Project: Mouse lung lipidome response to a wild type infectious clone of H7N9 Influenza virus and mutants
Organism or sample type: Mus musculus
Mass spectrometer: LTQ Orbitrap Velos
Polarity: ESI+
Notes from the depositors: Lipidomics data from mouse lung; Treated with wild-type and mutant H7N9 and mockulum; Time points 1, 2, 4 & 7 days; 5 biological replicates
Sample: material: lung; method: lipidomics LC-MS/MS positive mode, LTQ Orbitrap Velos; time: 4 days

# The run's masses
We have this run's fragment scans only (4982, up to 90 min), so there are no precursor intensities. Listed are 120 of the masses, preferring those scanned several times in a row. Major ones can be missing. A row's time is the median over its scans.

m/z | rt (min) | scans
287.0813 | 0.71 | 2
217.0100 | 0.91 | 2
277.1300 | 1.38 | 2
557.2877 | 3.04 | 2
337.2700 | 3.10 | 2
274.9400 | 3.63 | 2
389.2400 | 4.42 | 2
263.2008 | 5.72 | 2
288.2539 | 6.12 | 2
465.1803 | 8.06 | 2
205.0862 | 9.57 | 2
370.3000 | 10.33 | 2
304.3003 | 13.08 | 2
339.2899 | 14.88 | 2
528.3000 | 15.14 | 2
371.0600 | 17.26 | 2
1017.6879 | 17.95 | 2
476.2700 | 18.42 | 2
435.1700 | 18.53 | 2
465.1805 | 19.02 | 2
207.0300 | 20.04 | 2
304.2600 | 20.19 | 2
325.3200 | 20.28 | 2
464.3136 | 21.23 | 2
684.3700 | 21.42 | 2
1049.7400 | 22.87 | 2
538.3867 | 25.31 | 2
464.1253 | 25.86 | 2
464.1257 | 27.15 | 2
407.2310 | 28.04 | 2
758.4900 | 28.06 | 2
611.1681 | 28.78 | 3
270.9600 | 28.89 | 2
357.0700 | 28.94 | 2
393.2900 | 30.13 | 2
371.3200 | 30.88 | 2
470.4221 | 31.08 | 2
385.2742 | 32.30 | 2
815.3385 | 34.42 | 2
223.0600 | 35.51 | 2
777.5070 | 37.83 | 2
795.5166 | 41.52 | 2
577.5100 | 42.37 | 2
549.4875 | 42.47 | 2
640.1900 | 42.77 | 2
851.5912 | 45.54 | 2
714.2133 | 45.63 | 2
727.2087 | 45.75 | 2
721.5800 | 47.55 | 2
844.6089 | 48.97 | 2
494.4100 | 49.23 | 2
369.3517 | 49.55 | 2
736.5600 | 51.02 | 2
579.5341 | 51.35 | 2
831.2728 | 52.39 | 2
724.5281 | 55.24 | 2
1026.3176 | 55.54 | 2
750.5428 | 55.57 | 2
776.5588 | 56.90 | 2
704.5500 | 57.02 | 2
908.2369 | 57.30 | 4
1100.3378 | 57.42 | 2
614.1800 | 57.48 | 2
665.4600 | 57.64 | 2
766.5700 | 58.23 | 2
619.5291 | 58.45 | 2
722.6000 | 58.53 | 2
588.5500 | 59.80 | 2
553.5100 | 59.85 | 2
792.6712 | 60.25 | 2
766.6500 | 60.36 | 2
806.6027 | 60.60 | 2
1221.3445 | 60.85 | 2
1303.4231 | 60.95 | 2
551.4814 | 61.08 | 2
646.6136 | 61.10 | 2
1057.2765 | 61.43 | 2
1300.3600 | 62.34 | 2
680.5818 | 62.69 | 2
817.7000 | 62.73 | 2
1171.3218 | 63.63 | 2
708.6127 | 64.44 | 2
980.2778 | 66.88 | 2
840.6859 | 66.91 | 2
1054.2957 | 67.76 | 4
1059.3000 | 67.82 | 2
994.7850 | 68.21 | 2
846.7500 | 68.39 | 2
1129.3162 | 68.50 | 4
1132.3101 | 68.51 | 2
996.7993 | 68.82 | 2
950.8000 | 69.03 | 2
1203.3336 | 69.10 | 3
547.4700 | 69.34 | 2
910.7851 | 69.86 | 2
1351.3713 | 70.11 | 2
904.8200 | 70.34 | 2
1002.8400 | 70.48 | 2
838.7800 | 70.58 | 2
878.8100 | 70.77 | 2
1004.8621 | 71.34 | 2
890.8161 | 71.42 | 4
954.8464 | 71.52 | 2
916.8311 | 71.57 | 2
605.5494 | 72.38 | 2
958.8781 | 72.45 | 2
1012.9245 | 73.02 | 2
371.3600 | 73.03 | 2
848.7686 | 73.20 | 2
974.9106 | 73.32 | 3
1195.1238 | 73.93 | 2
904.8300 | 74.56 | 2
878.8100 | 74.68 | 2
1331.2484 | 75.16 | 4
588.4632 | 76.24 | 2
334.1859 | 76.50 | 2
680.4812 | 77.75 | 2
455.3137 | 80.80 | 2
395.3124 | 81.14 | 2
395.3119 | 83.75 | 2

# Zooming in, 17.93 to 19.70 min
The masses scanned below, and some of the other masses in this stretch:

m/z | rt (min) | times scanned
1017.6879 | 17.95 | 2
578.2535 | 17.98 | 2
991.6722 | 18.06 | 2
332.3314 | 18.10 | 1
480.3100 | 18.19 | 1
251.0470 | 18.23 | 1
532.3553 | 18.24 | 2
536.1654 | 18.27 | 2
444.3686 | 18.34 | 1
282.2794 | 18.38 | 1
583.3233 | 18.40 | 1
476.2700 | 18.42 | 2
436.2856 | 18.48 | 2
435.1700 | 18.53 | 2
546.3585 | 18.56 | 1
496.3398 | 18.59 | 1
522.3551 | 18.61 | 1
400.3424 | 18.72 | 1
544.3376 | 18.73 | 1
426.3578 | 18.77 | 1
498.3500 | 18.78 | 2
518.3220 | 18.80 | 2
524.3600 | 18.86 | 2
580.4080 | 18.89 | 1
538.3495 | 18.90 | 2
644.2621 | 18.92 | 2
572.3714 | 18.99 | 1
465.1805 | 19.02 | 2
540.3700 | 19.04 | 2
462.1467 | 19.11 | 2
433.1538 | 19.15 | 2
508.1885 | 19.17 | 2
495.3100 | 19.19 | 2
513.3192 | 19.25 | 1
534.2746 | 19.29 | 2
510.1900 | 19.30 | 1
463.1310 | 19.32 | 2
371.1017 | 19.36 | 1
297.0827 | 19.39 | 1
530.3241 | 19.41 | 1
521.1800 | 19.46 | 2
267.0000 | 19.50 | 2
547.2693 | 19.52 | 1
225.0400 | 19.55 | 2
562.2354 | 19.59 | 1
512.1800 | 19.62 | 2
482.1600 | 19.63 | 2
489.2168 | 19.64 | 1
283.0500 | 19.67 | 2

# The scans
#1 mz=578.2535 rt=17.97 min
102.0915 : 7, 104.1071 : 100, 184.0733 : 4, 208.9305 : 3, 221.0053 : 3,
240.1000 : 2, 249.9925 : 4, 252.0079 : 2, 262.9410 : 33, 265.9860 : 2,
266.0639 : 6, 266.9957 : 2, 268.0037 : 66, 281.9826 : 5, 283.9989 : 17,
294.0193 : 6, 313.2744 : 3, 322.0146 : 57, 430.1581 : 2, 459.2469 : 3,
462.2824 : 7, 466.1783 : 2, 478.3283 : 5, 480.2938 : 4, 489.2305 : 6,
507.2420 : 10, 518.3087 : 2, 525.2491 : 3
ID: By mass alone: 104.1071 C5H14NO+, 102.0915 C5H12NO+. Commonly read as 104.1071 (choline), though other structures fit. No confident formula. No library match.

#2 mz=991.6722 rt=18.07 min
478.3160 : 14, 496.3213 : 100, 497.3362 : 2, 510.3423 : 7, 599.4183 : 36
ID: The ion is C48H101N2O14P2+. A better scan would help confirm this.
Peak formulas, by exact mass:
- 478.3160 C27H44NO6+
- 599.4183 C30H65O7P2+

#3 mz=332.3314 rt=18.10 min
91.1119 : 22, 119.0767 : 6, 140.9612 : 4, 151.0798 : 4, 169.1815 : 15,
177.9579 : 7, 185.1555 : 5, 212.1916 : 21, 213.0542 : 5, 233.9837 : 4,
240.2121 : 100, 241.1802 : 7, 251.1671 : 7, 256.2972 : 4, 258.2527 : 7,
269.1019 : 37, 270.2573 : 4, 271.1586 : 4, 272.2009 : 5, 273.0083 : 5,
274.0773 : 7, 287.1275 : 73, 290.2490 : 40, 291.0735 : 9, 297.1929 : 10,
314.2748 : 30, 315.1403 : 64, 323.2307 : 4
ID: Best ion formula, uncertain: C23H42N+. A better scan would help confirm this.

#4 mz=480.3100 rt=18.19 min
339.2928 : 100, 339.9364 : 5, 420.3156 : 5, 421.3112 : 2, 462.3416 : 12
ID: The ion is C23H47NO7P+. A better scan would help confirm this.

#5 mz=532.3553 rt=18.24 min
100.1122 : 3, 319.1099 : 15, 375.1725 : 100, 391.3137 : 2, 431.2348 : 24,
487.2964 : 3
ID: Candidate ion formulas, none certain: C31H51NO4P+ 0.39. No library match.

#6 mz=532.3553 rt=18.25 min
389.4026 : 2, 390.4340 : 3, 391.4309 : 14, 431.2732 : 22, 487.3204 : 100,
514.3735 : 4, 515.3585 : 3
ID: Candidate ion formulas, none certain: C31H51NO4P+ 0.54. Top candidate: [M+H]+ of C31H50NO4P. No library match.

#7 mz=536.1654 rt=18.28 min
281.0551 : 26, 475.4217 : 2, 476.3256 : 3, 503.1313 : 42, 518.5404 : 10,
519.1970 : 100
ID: Likely siloxane background ion. A better scan would help confirm this.

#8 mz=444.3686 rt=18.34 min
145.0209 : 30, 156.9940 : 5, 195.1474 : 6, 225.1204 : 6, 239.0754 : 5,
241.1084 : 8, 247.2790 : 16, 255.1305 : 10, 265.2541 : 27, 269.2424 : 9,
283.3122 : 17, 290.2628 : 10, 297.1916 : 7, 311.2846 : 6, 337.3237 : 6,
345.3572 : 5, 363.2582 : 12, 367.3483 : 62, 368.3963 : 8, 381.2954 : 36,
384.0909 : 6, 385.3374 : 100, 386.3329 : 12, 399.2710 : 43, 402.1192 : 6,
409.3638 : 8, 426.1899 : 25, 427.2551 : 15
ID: Best ion formula, uncertain: C25H50NO5+. A better scan would help confirm this.

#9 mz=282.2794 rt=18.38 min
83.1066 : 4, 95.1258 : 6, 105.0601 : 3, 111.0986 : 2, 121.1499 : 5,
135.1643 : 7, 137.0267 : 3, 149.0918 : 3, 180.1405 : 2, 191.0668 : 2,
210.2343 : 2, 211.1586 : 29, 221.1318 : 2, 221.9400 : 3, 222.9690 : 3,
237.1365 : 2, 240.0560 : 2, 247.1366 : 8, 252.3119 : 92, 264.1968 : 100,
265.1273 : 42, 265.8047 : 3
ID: Best ion formula, uncertain: C18H36NO+. A better scan would help confirm this. Much of the strong signal is not assigned to this ion.

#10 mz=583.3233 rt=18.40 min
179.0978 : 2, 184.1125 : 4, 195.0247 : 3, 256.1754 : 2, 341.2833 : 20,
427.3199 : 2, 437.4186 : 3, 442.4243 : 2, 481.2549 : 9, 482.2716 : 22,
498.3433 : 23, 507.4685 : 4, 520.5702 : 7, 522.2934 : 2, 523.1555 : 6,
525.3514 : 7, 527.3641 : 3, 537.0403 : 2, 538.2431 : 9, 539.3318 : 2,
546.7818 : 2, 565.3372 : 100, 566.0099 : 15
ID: Best ion formula, uncertain: C32H48NaO8+. Much of the strong signal is not assigned to this ion.

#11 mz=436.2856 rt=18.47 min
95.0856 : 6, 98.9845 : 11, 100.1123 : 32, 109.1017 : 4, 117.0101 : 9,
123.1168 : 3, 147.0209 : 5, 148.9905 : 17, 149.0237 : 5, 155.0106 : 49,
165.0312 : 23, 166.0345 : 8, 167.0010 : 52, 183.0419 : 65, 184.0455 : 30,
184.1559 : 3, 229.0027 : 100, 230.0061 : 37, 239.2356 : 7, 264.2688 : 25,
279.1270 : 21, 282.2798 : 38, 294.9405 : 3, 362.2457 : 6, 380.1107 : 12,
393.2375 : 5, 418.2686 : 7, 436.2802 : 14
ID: By mass alone: 100.1123 C6H14N+, 95.0856 C7H11+. No confident formula. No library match.

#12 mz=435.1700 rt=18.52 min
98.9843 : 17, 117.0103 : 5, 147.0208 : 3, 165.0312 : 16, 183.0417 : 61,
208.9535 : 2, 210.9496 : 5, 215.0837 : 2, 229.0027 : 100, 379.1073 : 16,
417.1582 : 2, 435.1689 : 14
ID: Ion C19H33O7P2+, likely [M+H]+ of C19H32O7P2; structure open.
Structure candidates for C19H32O7P2 [M+H]+, most likely first:
- 18% CC(C)(C)c1ccc(OP2OCC(CO)(COP(O)O)CO2)c(C(C)(C)C)c1 (in silico)
- 82% something else
Peak formulas, by exact mass:
- 98.9843 H4O4P+
- 165.0312 C5H10O4P+
- 229.0027 C5H11O6P2+
- 379.1073 C15H25O7P2+ (loss of C4H8)
- 435.1689 C19H33O7P2+ (precursor)

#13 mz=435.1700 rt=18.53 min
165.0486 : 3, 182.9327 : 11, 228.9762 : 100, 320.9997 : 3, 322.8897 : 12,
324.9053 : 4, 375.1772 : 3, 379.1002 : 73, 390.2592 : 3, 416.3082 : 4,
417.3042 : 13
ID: Best ion formula, uncertain: C19H33O7P2+. A better scan would help confirm this. Much of the strong signal is not assigned to this ion.

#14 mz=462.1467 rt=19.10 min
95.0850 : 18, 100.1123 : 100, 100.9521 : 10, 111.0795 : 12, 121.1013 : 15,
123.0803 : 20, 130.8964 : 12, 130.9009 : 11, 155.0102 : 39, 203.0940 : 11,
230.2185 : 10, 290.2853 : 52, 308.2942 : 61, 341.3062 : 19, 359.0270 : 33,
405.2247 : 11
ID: By mass alone: 121.1013 C9H13+, 100.1123 C6H14N+, 95.0850 C7H11+. No confident formula. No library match.

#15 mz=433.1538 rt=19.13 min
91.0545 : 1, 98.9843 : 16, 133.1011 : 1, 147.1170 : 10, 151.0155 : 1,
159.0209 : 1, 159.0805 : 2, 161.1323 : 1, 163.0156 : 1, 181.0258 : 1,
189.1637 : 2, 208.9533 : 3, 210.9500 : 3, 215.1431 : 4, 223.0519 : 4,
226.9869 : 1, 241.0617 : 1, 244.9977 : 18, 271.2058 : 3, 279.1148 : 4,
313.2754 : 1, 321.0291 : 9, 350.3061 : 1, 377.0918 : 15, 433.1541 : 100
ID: Losses from the precursor: C4H8 to 377.0918. By mass alone: 161.1323 C12H17+, 147.1170 C11H15+. Candidate ion formulas, none certain: C24H27NaO4P+ 0.09. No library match.

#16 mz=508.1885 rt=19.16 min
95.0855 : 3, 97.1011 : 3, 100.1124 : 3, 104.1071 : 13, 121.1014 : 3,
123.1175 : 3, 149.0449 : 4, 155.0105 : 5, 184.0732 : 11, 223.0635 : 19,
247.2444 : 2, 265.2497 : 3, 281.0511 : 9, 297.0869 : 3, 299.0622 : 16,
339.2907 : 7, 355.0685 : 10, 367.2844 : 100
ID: Likely siloxane background ion.

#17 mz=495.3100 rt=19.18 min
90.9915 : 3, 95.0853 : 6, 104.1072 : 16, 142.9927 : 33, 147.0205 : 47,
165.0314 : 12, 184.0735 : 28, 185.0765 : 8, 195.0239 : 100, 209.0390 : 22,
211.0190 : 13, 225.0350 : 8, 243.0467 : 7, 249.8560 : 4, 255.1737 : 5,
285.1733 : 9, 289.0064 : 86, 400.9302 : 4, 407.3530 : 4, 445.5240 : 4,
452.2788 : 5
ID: Best ion formula, uncertain: C29H44NaO5+. This spectrum alone may not be enough to confirm it.

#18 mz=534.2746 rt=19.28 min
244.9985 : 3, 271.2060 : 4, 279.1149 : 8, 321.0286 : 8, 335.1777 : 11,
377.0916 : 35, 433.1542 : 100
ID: Candidate ion formulas, none certain: C25H46NO7P2+ 0.43. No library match.

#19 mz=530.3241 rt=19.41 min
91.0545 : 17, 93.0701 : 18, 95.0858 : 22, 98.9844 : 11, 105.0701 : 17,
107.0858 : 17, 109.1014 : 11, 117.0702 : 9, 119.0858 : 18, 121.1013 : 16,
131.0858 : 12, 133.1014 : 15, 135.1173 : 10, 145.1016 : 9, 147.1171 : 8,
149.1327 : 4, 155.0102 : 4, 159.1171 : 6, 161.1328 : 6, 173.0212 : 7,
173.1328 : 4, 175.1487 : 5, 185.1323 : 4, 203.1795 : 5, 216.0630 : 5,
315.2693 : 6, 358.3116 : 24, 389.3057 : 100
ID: Fragments are those of a lysophosphatidylethanolamine. Mass fits LPE 22:4, C27H48NO7P, as [M+H]+.
Peak formulas, by exact mass:
- 91.0545 C7H7+
- 93.0701 C7H9+
- 95.0858 C7H11+
- 98.9844 H4O4P+
- 105.0701 C8H9+
- 107.0858 C8H11+
- 109.1014 C8H13+
- 117.0702 C9H9+
- 119.0858 C9H11+
- 121.1013 C9H13+
- 131.0858 C10H11+
- 133.1014 C10H13+
- 135.1173 C10H15+
- 145.1016 C11H13+
- 147.1171 C11H15+
- 149.1327 C11H17+
- 155.0102 C3H8O5P+
- 159.1171 C12H15+
- 161.1328 C12H17+
- 173.0212 C3H10O6P+
- 175.1487 C13H19+
- 203.1795 C15H23+
- 216.0630 C5H15NO6P+
- 315.2693 C22H35O+
- 358.3116 C24H40NO+
- 389.3057 C25H41O3+

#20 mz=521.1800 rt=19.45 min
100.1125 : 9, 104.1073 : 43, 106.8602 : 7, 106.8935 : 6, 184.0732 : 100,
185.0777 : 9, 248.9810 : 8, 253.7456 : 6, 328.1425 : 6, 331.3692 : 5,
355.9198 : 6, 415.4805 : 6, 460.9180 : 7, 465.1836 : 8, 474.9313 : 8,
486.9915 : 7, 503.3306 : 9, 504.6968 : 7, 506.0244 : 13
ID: By mass alone: 104.1073 C5H14NO+, 100.1125 C6H14N+. Commonly read as 104.1073 (choline), though other structures fit. No confident formula. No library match.

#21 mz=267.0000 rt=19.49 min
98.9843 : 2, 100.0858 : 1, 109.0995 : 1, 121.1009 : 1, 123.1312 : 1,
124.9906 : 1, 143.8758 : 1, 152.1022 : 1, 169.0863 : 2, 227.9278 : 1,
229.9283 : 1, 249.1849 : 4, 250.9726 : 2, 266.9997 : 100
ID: Likely inorganic or metal-containing ion. A better scan would help confirm this.

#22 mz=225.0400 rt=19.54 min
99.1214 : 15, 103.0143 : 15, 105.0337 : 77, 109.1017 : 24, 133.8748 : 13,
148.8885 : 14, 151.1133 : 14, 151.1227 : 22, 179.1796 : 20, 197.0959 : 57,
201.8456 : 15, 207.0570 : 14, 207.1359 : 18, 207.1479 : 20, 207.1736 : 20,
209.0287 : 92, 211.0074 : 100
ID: No confident formula. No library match.

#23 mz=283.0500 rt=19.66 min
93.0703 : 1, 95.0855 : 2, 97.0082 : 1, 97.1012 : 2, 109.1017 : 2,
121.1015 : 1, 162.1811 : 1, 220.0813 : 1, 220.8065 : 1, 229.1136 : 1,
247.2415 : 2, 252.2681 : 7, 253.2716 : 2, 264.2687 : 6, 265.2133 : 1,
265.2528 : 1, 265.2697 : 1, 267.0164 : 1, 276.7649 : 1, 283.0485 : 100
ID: By mass alone: 97.1012 C7H13+, 95.0855 C7H11+, 93.0703 C7H9+. No confident formula. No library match.

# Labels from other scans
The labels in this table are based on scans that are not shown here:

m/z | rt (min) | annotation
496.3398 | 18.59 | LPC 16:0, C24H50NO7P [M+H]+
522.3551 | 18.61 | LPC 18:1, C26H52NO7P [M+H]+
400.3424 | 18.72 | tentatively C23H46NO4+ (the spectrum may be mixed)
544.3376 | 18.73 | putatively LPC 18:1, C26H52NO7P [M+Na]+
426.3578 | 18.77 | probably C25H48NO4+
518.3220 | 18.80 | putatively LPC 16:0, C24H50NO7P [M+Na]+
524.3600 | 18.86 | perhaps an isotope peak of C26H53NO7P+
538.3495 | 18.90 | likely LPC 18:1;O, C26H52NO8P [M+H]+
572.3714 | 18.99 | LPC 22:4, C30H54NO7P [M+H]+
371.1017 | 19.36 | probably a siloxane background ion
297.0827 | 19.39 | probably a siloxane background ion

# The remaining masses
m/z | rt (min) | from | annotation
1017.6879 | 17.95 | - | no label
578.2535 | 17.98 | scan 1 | no label
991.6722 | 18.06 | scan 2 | probably C48H101N2O14P2+
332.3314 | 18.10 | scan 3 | tentatively C23H42N+
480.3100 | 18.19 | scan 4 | probably C23H47NO7P+
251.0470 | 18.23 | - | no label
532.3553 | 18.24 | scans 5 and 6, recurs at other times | no label (perhaps background, or a peak's tail)
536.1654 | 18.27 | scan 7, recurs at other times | probably a siloxane background ion (perhaps background, or a peak's tail)
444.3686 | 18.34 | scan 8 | tentatively C25H50NO5+
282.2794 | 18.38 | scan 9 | tentatively C18H36NO+ (the spectrum may be mixed)
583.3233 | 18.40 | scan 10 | tentatively C32H48NaO8+ (the spectrum may be mixed)
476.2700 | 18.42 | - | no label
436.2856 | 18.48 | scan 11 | no label
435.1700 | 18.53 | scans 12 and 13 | probably C19H32O7P2 [M+H]+
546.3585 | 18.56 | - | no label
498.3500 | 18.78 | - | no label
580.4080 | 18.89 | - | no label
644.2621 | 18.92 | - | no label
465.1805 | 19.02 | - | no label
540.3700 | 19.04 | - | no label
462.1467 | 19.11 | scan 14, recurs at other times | no label (perhaps background, or a peak's tail)
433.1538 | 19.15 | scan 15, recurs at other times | no label (perhaps background, or a peak's tail)
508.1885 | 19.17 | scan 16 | probably a siloxane background ion
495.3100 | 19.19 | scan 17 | tentatively C29H44NaO5+
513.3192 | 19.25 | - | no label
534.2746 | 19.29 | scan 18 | no label
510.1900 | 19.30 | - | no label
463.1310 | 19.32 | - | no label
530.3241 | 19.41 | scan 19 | LPE 22:4, C27H48NO7P [M+H]+
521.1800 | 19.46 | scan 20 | no label
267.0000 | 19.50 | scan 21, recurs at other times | probably an inorganic or metal-containing ion (perhaps background, or a peak's tail)
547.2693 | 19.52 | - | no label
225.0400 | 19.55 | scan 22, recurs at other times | no label (perhaps background, or a peak's tail)
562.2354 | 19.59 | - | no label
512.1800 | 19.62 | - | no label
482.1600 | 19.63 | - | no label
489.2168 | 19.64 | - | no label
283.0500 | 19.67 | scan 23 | no label